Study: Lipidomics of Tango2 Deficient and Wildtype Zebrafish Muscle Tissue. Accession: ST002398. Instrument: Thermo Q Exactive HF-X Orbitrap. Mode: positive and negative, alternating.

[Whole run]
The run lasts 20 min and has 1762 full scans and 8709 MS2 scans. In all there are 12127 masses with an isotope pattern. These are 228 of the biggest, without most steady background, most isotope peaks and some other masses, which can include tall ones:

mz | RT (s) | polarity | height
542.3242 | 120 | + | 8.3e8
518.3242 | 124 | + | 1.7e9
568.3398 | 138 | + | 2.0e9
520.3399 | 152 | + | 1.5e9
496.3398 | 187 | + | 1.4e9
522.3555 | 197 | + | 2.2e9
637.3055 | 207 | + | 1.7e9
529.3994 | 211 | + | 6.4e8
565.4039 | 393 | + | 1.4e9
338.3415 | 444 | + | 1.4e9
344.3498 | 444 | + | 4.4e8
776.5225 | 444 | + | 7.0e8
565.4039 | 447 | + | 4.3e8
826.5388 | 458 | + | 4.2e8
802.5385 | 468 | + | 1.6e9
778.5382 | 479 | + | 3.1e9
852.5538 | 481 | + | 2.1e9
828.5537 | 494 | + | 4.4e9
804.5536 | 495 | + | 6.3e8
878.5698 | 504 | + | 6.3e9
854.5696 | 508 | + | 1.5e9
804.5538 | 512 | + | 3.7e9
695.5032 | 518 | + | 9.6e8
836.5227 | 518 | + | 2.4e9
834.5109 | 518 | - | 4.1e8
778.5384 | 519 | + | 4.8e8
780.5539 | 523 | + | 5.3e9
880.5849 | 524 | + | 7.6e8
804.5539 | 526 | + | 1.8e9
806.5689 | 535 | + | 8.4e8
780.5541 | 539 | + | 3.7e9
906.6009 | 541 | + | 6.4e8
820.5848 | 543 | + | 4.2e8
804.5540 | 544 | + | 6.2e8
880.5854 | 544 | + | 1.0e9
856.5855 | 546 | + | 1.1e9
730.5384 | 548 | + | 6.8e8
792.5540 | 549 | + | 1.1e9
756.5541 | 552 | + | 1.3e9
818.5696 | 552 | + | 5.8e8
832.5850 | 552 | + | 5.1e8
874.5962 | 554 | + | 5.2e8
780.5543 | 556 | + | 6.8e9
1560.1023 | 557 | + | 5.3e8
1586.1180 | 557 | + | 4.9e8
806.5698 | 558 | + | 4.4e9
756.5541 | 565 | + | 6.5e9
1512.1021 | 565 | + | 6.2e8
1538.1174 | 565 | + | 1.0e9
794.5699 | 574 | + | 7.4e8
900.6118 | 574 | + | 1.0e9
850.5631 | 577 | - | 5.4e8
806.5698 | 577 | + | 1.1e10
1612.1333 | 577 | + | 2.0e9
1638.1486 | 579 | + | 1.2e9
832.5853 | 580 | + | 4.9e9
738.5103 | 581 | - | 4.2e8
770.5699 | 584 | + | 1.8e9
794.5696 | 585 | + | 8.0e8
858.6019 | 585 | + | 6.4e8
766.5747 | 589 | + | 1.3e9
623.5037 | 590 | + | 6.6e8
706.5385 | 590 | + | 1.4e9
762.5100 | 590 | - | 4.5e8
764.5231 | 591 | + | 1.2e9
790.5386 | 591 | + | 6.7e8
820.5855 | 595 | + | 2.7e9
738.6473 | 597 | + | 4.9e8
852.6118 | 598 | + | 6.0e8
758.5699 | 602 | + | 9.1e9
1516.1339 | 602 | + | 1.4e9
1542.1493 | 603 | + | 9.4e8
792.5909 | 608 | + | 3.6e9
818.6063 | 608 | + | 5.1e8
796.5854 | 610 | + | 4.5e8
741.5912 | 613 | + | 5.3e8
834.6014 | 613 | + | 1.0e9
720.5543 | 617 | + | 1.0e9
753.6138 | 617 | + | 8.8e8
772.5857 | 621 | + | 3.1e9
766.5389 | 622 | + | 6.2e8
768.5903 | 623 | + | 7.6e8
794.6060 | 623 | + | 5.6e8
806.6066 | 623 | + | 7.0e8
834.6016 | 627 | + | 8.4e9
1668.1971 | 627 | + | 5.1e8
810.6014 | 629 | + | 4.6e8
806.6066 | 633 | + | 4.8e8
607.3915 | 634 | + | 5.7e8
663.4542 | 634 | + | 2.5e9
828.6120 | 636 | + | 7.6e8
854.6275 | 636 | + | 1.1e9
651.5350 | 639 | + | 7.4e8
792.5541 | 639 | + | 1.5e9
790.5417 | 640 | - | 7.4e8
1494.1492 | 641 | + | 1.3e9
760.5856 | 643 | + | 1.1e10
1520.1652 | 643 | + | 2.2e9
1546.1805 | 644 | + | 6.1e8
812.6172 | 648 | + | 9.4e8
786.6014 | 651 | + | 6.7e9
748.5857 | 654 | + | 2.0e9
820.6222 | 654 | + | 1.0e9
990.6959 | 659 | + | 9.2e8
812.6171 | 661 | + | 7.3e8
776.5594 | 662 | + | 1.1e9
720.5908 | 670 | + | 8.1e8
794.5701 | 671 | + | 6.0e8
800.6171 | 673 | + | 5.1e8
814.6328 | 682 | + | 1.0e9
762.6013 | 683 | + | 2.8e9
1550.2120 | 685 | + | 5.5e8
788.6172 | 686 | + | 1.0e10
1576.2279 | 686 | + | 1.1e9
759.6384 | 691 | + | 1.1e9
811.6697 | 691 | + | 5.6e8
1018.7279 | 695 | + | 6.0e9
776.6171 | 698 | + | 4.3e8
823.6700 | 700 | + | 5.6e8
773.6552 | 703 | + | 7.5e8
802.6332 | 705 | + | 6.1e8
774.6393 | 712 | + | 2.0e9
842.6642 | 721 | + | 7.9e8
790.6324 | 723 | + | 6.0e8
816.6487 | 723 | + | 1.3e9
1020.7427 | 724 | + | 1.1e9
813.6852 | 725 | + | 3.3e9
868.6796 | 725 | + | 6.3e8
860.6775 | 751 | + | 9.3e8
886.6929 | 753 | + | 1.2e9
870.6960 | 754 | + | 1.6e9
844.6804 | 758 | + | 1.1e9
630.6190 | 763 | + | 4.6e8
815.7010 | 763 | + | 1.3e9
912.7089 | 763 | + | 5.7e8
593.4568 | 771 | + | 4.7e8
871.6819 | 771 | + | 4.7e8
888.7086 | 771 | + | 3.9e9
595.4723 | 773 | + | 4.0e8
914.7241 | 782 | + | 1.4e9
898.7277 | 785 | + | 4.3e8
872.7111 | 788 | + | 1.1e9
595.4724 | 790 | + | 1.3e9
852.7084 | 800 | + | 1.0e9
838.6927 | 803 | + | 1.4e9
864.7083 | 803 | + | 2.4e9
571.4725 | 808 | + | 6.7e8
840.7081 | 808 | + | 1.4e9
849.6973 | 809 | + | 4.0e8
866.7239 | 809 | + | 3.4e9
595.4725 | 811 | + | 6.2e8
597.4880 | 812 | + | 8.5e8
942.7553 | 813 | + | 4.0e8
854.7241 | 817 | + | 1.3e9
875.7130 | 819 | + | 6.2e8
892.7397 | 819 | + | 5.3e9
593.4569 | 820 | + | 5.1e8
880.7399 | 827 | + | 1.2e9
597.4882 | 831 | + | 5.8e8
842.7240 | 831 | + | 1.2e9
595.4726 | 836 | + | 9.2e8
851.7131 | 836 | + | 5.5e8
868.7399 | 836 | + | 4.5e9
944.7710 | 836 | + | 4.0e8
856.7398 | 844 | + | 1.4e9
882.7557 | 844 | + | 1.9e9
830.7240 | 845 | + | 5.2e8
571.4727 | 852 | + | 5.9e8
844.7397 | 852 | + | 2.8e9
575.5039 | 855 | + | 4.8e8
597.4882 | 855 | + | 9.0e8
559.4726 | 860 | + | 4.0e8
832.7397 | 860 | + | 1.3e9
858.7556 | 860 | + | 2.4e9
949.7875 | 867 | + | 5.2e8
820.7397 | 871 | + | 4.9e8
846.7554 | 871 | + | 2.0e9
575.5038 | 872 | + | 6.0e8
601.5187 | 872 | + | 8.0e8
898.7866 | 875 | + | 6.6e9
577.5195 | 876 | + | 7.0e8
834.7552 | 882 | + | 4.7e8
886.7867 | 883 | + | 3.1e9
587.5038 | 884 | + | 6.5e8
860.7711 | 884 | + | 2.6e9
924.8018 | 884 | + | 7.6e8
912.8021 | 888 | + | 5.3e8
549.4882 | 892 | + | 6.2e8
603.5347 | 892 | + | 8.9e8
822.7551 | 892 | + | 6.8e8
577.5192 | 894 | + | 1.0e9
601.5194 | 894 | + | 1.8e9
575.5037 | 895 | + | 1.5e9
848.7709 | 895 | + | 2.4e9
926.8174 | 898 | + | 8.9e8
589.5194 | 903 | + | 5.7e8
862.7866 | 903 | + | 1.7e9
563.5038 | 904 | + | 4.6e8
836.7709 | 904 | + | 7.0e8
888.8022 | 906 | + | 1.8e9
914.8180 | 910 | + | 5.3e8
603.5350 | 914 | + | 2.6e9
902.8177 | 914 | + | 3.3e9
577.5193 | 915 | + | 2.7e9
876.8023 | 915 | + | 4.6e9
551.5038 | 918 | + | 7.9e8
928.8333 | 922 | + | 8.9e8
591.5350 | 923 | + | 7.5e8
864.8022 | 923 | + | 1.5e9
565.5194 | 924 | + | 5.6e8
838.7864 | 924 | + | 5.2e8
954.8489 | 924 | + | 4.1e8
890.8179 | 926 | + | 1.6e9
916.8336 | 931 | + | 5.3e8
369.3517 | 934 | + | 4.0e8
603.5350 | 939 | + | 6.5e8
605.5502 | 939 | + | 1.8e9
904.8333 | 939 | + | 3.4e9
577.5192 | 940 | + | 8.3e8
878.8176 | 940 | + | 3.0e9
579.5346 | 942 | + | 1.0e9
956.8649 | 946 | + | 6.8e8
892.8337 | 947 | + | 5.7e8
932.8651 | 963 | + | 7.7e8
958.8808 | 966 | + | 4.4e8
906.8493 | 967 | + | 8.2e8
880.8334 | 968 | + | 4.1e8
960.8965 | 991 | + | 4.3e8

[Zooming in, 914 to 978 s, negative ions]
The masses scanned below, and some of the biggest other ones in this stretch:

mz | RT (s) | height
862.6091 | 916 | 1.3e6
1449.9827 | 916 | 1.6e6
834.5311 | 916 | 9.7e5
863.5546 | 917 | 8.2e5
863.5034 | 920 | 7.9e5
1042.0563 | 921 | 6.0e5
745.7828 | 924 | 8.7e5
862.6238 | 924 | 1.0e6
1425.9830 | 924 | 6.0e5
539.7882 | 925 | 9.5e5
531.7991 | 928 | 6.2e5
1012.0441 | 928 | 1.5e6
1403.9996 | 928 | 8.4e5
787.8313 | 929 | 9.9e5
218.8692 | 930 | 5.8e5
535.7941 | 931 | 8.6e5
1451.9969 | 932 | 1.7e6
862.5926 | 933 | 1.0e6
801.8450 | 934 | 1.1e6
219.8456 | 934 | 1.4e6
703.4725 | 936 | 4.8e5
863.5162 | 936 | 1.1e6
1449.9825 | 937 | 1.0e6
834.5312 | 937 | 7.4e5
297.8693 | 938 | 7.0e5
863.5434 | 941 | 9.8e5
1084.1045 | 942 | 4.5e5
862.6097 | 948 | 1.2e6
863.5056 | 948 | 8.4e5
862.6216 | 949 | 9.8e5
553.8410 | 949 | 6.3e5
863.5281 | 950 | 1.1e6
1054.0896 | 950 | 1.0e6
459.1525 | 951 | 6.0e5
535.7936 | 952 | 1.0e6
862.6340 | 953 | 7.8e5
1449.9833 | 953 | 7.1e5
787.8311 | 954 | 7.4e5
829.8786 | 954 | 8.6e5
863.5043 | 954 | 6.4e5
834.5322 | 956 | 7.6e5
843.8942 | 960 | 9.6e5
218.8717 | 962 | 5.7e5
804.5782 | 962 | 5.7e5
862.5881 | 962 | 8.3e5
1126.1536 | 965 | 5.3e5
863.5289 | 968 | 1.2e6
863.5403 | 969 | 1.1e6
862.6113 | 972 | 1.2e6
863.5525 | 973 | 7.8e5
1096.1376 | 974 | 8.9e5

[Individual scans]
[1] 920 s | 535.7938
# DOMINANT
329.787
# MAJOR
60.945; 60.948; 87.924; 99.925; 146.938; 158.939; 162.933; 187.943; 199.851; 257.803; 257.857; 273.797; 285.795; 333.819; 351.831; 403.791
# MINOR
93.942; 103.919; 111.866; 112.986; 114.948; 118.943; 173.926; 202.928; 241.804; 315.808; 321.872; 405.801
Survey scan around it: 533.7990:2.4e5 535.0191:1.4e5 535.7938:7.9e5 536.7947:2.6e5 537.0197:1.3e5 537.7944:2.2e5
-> Likely inorganic or metal-containing ion.

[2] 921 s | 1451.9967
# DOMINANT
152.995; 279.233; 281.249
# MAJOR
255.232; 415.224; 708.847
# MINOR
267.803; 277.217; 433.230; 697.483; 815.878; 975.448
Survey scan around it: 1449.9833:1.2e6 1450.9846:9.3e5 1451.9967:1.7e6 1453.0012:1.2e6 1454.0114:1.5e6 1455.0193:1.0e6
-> Tentative composition C81H145O17P2-.

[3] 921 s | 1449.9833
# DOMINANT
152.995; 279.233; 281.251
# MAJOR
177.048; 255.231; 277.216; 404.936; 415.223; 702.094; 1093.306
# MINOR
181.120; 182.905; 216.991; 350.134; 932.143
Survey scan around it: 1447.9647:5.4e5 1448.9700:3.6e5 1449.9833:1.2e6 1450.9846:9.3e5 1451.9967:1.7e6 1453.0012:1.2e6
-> Fragment formulas: 281.251 C18H33O2-, 279.233 C18H31O2-, 216.991 C7H6O6P-. C81H143O17P2-; most likely C81H144O17P2 as [M-H]-. No structure assigned.

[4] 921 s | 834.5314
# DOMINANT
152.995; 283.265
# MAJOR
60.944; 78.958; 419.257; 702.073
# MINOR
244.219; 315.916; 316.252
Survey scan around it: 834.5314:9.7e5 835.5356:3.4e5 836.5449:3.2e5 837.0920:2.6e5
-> Tentative composition C46H77NO10P-. A better scan would help confirm this.

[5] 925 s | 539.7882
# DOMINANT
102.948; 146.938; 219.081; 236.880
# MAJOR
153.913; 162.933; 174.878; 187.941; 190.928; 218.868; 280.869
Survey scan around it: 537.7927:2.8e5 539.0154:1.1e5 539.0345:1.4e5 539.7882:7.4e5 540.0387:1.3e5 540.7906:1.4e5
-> Likely inorganic or metal-containing ion.

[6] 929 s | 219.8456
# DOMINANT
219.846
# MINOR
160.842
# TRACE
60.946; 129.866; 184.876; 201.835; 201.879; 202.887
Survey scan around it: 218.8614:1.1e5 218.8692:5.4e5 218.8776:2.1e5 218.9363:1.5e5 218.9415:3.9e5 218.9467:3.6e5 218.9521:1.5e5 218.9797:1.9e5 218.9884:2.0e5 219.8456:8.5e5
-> Likely inorganic or metal-containing ion.

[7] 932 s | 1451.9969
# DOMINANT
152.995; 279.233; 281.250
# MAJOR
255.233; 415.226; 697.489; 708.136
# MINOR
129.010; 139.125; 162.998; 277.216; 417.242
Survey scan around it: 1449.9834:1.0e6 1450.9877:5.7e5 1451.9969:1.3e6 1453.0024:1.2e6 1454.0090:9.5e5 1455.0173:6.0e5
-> Tentative composition C81H145O17P2-. A better scan would help confirm this.

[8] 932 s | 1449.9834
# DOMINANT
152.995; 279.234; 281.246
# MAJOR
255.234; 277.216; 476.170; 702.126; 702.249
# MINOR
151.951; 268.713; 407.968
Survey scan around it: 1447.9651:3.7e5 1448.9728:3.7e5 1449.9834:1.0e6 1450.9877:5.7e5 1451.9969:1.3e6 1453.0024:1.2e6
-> C81H143O17P2-; most likely C81H144O17P2 as [M-H]-. No structure assigned.

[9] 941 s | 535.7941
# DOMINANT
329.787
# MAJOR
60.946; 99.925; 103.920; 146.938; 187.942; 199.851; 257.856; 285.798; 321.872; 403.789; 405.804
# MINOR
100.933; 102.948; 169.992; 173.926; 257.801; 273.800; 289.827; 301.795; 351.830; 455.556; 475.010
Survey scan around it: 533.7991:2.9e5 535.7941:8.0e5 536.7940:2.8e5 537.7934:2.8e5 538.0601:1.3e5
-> Likely inorganic or metal-containing ion.

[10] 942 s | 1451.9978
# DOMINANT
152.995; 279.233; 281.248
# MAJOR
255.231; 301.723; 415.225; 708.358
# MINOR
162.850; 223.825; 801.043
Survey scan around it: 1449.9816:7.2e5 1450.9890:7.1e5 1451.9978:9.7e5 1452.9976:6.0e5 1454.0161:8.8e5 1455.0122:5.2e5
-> Tentative composition C81H145O17P2-. A better scan would help confirm this.

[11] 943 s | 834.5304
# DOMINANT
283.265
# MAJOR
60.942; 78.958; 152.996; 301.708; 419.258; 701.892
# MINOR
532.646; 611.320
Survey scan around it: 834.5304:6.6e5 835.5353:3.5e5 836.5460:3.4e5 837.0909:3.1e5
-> C46H77NO10P-; most likely C46H78NO10P as [M-H]-. No structure assigned. Class: Glycerophospholipids. A better scan would help confirm this.

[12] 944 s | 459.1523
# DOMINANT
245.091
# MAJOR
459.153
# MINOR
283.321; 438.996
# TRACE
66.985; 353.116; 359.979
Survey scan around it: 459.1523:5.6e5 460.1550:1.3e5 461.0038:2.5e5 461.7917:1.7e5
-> Ranked ion formulas (unconfirmed): C21H23N4O8-, score 0.12.

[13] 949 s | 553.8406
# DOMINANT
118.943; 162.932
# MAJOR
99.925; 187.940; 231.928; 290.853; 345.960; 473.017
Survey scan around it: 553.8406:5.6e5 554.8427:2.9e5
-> Likely inorganic or metal-containing ion.

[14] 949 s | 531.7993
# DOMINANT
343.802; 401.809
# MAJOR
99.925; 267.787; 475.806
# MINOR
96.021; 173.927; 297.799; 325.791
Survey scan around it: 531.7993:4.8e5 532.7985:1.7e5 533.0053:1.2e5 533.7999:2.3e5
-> Likely inorganic or metal-containing ion.

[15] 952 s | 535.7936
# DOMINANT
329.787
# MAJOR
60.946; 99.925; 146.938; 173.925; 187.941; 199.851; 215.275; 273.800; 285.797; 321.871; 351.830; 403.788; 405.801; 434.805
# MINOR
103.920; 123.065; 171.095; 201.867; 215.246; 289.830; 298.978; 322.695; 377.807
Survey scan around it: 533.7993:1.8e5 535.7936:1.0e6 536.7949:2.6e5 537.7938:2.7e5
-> Likely inorganic or metal-containing ion.

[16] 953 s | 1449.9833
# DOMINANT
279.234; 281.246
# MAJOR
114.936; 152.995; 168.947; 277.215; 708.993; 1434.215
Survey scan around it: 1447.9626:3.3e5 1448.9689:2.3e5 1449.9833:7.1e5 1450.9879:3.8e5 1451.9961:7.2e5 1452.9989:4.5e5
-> C81H143O17P2-; most likely C81H144O17P2 as [M-H]-. No structure assigned.

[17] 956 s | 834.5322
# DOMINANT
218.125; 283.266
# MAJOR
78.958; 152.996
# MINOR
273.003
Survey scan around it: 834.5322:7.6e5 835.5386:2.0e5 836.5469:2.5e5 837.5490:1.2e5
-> C46H77NO10P-; most likely C46H78NO10P as [M-H]-. No structure assigned. A better scan would help confirm this.

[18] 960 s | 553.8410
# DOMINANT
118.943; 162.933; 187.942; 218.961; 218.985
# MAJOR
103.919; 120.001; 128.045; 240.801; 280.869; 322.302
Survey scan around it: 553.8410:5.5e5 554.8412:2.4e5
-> Likely inorganic or metal-containing ion.

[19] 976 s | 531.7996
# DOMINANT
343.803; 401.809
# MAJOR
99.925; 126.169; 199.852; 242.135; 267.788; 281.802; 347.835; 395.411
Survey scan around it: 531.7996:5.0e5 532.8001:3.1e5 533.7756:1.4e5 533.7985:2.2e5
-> Likely inorganic or metal-containing ion.

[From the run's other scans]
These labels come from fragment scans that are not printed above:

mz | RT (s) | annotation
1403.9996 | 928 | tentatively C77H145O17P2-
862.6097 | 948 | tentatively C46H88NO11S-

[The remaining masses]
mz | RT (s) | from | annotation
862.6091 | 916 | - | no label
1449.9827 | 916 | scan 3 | probably C81H144O17P2 [M-H]-
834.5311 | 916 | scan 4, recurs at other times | tentatively C46H77NO10P- (perhaps background, or a peak's tail)
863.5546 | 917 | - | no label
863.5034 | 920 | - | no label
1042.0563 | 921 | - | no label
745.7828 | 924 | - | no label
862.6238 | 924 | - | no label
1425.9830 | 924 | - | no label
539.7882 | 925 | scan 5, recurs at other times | probably an inorganic or metal-containing ion (perhaps background, or a peak's tail)
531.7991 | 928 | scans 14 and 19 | probably an inorganic or metal-containing ion
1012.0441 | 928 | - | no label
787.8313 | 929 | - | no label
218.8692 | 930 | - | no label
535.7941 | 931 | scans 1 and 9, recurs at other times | probably an inorganic or metal-containing ion (perhaps background, or a peak's tail)
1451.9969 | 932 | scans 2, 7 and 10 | tentatively C81H145O17P2-
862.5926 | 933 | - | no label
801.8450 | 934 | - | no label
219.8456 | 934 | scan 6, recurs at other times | probably an inorganic or metal-containing ion (perhaps background, or a peak's tail)
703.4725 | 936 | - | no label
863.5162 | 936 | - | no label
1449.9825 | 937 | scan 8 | probably C81H144O17P2 [M-H]-
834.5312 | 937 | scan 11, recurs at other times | probably C46H78NO10P [M-H]- (perhaps background, or a peak's tail)
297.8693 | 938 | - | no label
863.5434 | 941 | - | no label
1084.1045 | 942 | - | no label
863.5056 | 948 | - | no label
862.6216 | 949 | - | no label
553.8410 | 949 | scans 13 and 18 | probably an inorganic or metal-containing ion
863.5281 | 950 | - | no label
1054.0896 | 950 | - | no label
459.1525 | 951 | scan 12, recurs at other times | no label (perhaps background, or a peak's tail)
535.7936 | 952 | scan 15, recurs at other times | probably an inorganic or metal-containing ion (perhaps background, or a peak's tail)
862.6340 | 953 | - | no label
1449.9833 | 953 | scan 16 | probably C81H144O17P2 [M-H]-
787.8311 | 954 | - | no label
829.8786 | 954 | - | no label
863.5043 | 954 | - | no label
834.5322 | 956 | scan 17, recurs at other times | probably C46H78NO10P [M-H]- (perhaps background, or a peak's tail)
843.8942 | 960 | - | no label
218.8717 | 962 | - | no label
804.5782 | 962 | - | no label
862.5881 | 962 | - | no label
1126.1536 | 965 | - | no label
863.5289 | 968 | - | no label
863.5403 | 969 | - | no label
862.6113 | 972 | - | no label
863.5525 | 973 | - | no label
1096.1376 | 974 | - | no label